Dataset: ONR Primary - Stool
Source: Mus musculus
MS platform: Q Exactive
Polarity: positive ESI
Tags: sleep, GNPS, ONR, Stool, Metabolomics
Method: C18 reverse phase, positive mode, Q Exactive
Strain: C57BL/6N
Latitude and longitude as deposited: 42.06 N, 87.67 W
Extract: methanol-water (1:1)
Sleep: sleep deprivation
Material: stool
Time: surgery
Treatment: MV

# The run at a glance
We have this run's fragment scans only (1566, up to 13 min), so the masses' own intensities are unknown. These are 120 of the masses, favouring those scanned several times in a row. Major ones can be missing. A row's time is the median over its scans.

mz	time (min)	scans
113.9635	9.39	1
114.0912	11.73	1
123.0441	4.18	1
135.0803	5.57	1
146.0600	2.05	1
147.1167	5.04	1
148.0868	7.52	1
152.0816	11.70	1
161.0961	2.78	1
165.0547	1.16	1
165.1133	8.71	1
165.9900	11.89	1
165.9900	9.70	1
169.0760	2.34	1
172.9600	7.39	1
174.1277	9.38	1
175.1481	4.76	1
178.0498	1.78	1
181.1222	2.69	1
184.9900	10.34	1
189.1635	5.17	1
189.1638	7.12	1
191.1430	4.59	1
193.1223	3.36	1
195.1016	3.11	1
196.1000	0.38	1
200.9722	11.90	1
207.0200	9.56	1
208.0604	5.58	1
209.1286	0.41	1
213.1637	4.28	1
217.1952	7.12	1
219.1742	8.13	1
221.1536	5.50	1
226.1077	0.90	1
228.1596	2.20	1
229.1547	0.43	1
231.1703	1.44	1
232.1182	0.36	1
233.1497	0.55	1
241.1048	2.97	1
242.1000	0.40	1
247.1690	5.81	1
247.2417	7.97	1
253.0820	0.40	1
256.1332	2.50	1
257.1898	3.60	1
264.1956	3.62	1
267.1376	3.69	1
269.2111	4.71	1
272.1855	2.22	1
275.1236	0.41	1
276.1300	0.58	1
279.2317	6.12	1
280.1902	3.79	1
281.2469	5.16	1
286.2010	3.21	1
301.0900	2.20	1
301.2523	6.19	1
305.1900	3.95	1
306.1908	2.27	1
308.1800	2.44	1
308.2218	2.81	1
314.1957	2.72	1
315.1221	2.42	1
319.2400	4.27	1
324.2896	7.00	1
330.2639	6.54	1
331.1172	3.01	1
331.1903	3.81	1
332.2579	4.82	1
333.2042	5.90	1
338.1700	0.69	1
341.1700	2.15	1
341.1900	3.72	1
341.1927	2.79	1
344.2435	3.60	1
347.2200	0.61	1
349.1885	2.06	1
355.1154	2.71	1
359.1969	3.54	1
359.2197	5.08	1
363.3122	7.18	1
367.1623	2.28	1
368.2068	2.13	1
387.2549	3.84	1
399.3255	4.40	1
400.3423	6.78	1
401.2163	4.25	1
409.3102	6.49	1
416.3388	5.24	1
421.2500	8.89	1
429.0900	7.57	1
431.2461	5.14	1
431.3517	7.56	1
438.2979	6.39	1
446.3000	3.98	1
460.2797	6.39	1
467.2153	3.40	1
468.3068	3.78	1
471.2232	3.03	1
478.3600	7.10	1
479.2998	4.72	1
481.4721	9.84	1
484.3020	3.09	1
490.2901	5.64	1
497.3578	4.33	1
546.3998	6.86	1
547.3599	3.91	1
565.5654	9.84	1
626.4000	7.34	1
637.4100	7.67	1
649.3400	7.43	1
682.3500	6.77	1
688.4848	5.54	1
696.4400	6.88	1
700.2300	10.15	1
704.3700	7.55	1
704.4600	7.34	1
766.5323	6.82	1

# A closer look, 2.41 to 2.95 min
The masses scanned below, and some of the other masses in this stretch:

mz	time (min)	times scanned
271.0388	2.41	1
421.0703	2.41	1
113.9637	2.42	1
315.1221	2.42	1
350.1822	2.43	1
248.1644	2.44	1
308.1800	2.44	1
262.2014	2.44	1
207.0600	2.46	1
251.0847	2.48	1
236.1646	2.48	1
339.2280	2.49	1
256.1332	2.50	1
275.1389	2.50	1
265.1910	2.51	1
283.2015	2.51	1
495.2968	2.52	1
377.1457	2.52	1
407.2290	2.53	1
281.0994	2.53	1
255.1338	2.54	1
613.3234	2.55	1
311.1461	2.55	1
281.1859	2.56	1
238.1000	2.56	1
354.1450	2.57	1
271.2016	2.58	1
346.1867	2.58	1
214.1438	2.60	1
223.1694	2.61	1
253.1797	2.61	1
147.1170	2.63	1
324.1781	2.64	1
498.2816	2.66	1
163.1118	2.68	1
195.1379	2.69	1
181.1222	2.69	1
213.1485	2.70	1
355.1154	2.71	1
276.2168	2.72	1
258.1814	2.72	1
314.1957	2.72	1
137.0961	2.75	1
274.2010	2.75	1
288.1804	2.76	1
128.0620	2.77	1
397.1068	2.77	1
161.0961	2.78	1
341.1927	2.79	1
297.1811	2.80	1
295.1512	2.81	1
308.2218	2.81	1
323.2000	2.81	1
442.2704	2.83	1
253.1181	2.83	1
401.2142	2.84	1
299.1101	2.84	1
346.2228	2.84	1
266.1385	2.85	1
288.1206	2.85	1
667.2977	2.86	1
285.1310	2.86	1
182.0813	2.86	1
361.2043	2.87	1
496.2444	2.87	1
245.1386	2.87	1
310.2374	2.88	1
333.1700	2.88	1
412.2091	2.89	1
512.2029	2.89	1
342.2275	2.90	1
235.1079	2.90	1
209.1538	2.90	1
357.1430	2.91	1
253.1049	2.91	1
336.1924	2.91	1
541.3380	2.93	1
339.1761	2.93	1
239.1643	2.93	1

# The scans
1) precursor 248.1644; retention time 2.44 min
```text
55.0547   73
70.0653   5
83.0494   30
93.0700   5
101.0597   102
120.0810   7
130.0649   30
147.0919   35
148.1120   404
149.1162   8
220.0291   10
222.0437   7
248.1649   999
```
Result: Ion formula C15H22NO2+; adduct and structure open. (p = 1.00)

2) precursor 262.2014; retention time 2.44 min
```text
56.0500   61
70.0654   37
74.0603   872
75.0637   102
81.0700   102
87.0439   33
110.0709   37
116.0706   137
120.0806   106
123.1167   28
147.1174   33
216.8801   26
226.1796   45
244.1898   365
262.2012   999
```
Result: Assigned product ions: 244.1898 C13H26NO3+, 120.0806 C8H10N+, 116.0706 C5H10NO2+, 81.0700 C6H9+, 74.0603 C3H8NO+, 56.0500 C3H6N+. Likely formula C13H27NO4 ([M+H]+, ion C13H28NO4+). (p = 0.85)

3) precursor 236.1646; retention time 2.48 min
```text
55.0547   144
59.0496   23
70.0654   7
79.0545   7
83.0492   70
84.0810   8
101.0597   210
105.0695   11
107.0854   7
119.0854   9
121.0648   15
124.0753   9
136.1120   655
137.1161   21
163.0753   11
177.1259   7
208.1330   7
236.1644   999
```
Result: Fragments: 136.1120 C9H14N+, 101.0597 C5H9O2+, 83.0492 C5H7O+, 55.0547 C4H7+. Ion formula C14H22NO2+; adduct and structure open. (p = 1.00)

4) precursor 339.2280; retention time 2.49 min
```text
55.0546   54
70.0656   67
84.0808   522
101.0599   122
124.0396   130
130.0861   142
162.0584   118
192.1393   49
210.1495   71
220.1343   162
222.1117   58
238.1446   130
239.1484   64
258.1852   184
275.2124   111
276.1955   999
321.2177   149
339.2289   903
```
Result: Best ion formula, uncertain: C18H31N2O4+. (p = 0.64).
Ranked candidates for C18H30N2O4 [M+H]+: NC(CCCCn1cccc1CCCCCCCC(=O)O)C(=O)O (in silico) (0.16); something else (0.84)

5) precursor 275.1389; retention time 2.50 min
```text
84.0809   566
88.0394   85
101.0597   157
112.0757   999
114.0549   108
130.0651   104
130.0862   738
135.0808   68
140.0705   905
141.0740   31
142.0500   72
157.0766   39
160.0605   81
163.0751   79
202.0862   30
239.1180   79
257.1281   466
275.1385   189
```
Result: Fragment formulas: 140.0705 C7H10NO2+, 112.0757 C6H10NO+. Likely formula C15H18N2O3 ([M+H]+, ion C15H19N2O3+). (p = 0.95).
Ranked candidates for C15H18N2O3 [M+H]+: O=C(O)CCCCNCC(=O)c1c[nH]c2ccccc12 (in silico) (0.10); something else (0.90)

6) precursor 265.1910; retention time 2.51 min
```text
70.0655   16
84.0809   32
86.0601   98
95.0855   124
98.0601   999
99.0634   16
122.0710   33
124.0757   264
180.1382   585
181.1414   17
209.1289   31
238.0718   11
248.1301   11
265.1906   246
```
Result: Assigned ions: 180.1382 C11H18NO+, 98.0601 C5H8NO+. Ion formula C15H25N2O2+; adduct and structure open. (p = 0.99)

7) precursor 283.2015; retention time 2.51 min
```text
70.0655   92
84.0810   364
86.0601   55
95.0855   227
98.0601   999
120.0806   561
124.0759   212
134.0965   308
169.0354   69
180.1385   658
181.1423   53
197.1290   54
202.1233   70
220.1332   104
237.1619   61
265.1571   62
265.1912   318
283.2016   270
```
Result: Ion formula C15H27N2O3+; adduct and structure open. (p = 0.93)

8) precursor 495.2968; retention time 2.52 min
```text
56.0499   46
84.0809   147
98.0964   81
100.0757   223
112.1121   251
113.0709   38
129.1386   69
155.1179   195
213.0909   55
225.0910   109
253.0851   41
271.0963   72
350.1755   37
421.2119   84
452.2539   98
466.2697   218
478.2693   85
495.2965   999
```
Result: Fragment formulas: 466.2697 C27H36N3O4+, 155.1179 C8H15N2O+, 112.1121 C7H14N+, 100.0757 C5H10NO+. Likely formula C28H38N4O4 ([M+H]+, ion C28H39N4O4+). (p = 0.99). Class: Macrolactams.
Ranked candidates for C28H38N4O4 [M+H]+: O=C1CC2NCCCNCCCCN(CCCN1)C(=O)CCc1ccc(O)c(c1)Oc1ccc2cc1 (in silico) (0.18); something else (0.82)

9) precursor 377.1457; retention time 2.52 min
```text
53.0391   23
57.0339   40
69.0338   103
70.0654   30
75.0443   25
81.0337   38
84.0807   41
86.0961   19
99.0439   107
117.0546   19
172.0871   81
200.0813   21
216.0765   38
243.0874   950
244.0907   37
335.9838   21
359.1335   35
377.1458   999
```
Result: Fragments: 172.0871 C10H10N3+, 99.0439 C5H7O2+, 69.0338 C4H5O+. [M+H]+ of Riboflavin (C17H20N4O6); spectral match. Cc1cc2nc3c(=O)[nH]c(=O)nc-3n(CC(O)C(O)C(O)CO)c2cc1C

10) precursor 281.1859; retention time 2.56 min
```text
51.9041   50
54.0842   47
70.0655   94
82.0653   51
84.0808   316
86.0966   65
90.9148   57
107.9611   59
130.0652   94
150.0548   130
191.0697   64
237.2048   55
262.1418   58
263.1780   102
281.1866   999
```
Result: Assigned ions: 150.0548 C8H8NO2+, 84.0808 C5H10N+, 70.0655 C4H8N+. Ion formula C15H25N2O3+; adduct and structure open. (p = 0.91)

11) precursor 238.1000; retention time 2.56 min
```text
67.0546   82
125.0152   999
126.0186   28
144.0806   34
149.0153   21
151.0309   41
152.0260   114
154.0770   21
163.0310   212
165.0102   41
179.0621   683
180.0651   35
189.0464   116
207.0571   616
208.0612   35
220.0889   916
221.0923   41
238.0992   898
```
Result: Neutral losses: H2O (water) to 220.0889, CH5N (methylamine) to 207.0571. Diagnostic: 125.0152 chlorobenzyl. [M+H]+ of Ketamine (C13H16ClNO); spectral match. CNC1(c2ccccc2Cl)CCCCC1=O Regioisomers cannot be ruled out by MS2.

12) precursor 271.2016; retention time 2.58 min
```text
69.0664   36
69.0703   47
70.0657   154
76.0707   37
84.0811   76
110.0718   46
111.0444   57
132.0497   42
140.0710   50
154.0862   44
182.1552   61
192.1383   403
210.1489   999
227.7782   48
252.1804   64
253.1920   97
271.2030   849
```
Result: Peaks explained: 210.1489 C12H20NO2+, 192.1383 C12H18NO+. Best ion formula, uncertain: C14H27N2O3+. (p = 0.50)

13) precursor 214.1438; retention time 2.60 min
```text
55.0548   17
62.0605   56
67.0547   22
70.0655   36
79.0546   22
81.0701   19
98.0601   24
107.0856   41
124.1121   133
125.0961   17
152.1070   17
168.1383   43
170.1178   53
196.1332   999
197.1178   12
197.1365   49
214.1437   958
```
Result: Peaks explained: 196.1332 C11H18NO2+, 124.1121 C8H14N+. Ion formula C11H20NO3+; adduct and structure open. (p = 0.99)

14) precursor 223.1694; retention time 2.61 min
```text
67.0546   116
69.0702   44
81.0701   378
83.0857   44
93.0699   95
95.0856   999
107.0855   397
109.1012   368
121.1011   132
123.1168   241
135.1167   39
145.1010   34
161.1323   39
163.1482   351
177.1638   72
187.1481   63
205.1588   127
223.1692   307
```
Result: Assigned ions: 163.1482 C12H19+, 123.1168 C9H15+, 109.1012 C8H13+, 107.0855 C8H11+, 95.0856 C7H11+, 81.0701 C6H9+. Ion formula C14H23O2+; adduct and structure open. (p = 1.00)

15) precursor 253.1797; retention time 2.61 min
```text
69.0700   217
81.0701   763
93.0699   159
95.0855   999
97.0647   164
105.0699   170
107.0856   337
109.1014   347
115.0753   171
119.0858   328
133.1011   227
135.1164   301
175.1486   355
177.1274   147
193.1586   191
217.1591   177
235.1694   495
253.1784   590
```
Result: Assigned ions: 235.1694 C15H23O2+, 175.1486 C13H19+, 95.0855 C7H11+, 81.0701 C6H9+. Likely formula C15H24O3 ([M+H]+, ion C15H25O3+). (p = 0.73)

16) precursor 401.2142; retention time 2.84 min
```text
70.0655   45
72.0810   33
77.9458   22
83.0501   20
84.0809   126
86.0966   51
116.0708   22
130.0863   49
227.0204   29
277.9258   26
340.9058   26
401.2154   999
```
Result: Small ions: 130.0863 C6H12NO2+, 86.0966 C5H12N+, 84.0809 C5H10N+, 72.0810 C4H10N+, 70.0655 C4H8N+. Commonly read as 86.0966 (leucine or isoleucine immonium), 84.0809 (lysine or pipecolate immonium), 70.0655 (proline immonium), though other structures fit. No formula scored well. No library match.

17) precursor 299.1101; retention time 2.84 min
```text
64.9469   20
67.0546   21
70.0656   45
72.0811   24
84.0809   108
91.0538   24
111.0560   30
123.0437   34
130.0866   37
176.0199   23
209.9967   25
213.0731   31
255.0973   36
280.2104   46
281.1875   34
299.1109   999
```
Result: Small ions: 130.0866 C6H12NO2+, 91.0538 C7H7+, 84.0809 C5H10N+, 72.0811 C4H10N+, 70.0656 C4H8N+. Commonly read as 91.0538 (benzyl or tropylium), 84.0809 (lysine or pipecolate immonium), 70.0656 (proline immonium), though other structures fit. No formula scored well. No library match.

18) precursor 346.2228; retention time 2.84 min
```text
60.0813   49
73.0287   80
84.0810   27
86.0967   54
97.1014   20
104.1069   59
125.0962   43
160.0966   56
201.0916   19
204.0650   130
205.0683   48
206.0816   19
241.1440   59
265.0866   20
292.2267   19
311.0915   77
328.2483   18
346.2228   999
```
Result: Best ion formula, uncertain: C17H32NO6+. A better scan would help confirm this. (p = 0.75)

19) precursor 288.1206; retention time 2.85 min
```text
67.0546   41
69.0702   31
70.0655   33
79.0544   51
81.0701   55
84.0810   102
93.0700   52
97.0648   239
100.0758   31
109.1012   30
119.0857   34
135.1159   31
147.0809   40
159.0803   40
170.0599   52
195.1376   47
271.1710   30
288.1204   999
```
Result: Best ion formula, uncertain: C14H19NNaO4+. A better scan would help confirm this. (p = 0.73).
Ranked candidates for C14H19NO4 [M+Na]+: (4-nitrophenyl) octanoate, CCCCCCCC(=O)Oc1ccc([N+](=O)[O-])cc1 (0.18); CNC(=O)CC(C(=O)O)c1ccc(OC(C)C)cc1 (0.04); something else (0.78)

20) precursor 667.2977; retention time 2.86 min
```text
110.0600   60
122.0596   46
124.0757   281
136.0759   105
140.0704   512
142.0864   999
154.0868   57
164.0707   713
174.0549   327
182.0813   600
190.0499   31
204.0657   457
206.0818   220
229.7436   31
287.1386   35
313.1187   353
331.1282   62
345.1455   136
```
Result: Small ions: 154.0868 C8H12NO2+, 142.0864 C7H12NO2+, 136.0759 C8H10NO+, 124.0757 C7H10NO+, 110.0600 C6H8NO+. No formula scored well. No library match.

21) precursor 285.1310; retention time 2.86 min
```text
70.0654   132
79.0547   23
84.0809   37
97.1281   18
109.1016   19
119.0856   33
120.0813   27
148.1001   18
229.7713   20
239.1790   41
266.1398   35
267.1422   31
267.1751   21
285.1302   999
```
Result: Small ions: 120.0813 C8H10N+, 119.0856 C9H11+, 84.0809 C5H10N+, 79.0547 C6H7+, 70.0654 C4H8N+. Commonly read as 120.0813 (phenylalanine immonium), 84.0809 (lysine or pipecolate immonium), 70.0654 (proline immonium), though other structures fit. No formula scored well. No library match.

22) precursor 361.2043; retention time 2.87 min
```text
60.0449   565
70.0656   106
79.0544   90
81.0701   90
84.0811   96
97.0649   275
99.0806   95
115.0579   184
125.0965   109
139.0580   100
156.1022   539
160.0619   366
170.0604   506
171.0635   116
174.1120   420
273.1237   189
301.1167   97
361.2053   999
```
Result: Small ions: 160.0619 C7H6N5+, 156.1022 C8H14NO2+, 125.0965 C8H13O+, 97.0649 C6H9O+, 60.0449 C2H6NO+. No formula scored well. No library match.

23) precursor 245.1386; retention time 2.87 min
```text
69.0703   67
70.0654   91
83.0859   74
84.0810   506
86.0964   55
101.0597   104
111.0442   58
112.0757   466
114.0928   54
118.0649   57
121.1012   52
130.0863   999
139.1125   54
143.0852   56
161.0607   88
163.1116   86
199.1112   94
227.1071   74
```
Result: Small ions: 112.0757 C6H10NO+, 101.0597 C5H9O2+, 84.0810 C5H10N+, 83.0859 C6H11+, 70.0654 C4H8N+. Commonly read as 84.0810 (lysine or pipecolate immonium), though other structures fit. No formula scored well. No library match.

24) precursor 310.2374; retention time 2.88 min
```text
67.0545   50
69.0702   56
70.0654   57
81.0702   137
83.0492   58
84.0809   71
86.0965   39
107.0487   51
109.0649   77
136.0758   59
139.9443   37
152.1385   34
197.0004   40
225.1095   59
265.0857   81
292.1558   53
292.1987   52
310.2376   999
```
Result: Peaks explained: 109.0649 C7H9O+, 81.0702 C6H9+. Best ion formula, uncertain: C18H32NO3+. (p = 0.80)

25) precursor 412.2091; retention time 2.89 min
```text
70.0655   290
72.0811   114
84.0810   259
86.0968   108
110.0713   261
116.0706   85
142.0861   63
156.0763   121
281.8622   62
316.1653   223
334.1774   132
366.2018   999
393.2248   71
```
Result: Small ions: 156.0763 C6H10N3O2+, 110.0713 C5H8N3+, 84.0810 C5H10N+, 72.0811 C4H10N+, 70.0655 C4H8N+. Commonly read as 110.0713 (histidine immonium), 84.0810 (lysine or pipecolate immonium), 70.0655 (proline immonium), though other structures fit. Formula candidates: C19H30N3O7+ 0.30; C20H34N3O2S2+ 0.17. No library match.

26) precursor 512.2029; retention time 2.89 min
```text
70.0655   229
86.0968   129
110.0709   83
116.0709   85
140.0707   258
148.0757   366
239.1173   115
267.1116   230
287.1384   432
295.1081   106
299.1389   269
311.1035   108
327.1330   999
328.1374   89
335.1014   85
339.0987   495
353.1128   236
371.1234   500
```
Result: Peaks explained: 371.1234 C19H19N2O6+, 339.0987 C18H15N2O5+, 327.1330 C18H19N2O4+, 287.1384 C16H19N2O3+. Best ion formula, uncertain: C26H30N3O8+. (p = 0.75)

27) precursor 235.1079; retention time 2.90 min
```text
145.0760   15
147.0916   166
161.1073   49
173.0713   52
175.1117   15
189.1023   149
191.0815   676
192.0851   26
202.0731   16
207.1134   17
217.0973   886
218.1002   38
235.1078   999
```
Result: Losses from the precursor: H2O to 217.0973, CH2O2 to 189.1023. Fragment formulas: 217.0973 C12H13N2O2+, 191.0815 C10H11N2O2+, 147.0916 C9H11N2+. Tentatively 4-(2-hydroxyethyl)-6,7-dimethyl-1H-quinoxaline-2,3-dione, Cc1cc2[nH]c(=O)c(=O)n(CCO)c2cc1C (C12H14N2O3, [M+H]+). (p = 0.56).
Ranked candidates for C12H14N2O3 [M+H]+: 4-(2-hydroxyethyl)-6,7-dimethyl-1H-quinoxaline-2,3-dione, Cc1cc2[nH]c(=O)c(=O)n(CCO)c2cc1C (0.56); something else (0.44)

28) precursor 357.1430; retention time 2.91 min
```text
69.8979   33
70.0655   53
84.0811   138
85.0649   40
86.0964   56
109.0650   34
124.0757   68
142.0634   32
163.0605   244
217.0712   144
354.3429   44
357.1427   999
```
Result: Small ions: 124.0757 C7H10NO+, 86.0964 C5H12N+, 85.0649 C5H9O+, 84.0811 C5H10N+, 70.0655 C4H8N+. Commonly read as 86.0964 (leucine or isoleucine immonium), 84.0811 (lysine or pipecolate immonium), 70.0655 (proline immonium), though other structures fit. No formula scored well. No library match.

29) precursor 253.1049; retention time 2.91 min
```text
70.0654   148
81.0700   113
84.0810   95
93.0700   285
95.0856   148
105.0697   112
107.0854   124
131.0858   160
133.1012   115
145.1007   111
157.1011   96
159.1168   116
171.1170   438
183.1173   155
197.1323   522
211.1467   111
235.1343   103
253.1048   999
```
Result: Small ions: 107.0854 C8H11+, 95.0856 C7H11+, 93.0700 C7H9+, 81.0700 C6H9+, 70.0654 C4H8N+. Commonly read as 70.0654 (proline immonium), though other structures fit. No formula scored well. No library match.

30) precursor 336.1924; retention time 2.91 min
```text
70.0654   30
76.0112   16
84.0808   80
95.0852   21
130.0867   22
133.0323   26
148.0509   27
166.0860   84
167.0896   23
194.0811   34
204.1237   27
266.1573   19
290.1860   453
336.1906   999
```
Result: Losses from the precursor: CH2O2 to 290.1860. Likely formula C17H25N3O4 ([M+H]+, ion C17H26N3O4+). A better scan would help confirm this. (p = 0.70).
Ranked candidates for C17H25N3O4 [M+H]+: Ile-Gly-Phe, CCC(C)C(N)C(=O)NCC(=O)NC(Cc1ccccc1)C(=O)O (0.37); Leu-Gly-Phe, CC(C)CC(N)C(=O)NCC(=O)NC(Cc1ccccc1)C(=O)O (0.10); something else (0.53)

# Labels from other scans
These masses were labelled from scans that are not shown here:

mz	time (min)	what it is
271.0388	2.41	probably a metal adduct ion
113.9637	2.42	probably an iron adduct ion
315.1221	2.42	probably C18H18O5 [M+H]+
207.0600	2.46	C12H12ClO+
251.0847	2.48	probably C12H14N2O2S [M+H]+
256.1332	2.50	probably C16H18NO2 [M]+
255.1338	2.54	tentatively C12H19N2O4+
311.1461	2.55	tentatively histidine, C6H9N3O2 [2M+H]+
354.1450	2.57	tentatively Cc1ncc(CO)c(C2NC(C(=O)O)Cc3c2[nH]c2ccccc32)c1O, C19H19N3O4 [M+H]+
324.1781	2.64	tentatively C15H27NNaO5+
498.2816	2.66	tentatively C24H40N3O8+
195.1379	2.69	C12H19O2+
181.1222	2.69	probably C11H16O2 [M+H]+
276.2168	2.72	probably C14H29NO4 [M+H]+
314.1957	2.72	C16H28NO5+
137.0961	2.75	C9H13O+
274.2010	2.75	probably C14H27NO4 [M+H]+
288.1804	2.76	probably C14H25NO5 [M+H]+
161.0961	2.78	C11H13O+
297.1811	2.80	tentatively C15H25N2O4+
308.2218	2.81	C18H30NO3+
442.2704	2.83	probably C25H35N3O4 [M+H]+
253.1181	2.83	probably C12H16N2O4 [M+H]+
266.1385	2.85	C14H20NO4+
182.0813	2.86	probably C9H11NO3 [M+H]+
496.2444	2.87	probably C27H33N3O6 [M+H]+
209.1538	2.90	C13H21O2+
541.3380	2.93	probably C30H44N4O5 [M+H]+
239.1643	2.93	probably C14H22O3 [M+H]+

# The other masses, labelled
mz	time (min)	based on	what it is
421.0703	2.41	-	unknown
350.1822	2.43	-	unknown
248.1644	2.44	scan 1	C15H22NO2+
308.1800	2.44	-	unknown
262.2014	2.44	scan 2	probably C13H27NO4 [M+H]+
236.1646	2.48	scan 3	C14H22NO2+
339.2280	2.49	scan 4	tentatively C18H31N2O4+
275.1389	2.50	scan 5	probably C15H18N2O3 [M+H]+
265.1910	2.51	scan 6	C15H25N2O2+
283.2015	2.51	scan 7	C15H27N2O3+
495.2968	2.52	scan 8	probably C28H38N4O4 [M+H]+
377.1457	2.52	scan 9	putatively Riboflavin, C17H20N4O6 [M+H]+
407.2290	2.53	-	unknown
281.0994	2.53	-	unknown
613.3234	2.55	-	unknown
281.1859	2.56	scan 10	C15H25N2O3+
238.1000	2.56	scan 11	putatively Ketamine, C13H16ClNO [M+H]+
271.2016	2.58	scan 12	tentatively C14H27N2O3+
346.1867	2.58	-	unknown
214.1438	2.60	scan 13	C11H20NO3+
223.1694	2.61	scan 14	C14H23O2+
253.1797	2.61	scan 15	probably C15H24O3 [M+H]+
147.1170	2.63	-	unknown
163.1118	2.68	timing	probably [M+H-H2O]+ of the molecule that gives 181.1222 (C11H16O2)
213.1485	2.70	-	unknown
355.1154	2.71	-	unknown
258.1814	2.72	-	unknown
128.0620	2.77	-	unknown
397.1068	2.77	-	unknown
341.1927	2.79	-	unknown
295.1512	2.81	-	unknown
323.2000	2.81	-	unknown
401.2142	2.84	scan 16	unknown
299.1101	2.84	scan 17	unknown
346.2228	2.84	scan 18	tentatively C17H32NO6+
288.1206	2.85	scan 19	tentatively C14H19NNaO4+
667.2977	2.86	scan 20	unknown
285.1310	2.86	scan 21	unknown
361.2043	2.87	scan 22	unknown
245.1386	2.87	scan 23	unknown
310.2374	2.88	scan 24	tentatively C18H32NO3+
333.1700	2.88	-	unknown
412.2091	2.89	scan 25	unknown
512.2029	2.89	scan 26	tentatively C26H30N3O8+
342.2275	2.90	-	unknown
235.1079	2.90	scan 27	tentatively 4-(2-hydroxyethyl)-6,7-dimethyl-1H-quinoxaline-2,3-dione, C12H14N2O3 [M+H]+
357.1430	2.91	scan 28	unknown
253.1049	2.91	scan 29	unknown
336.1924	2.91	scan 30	probably C17H25N3O4 [M+H]+
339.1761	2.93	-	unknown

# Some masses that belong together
- At 2.69 min, 2 masses probably come from one molecule, C11H16O2: 181.1222 [M+H]+ and 163.1118 [M+H-H2O]+.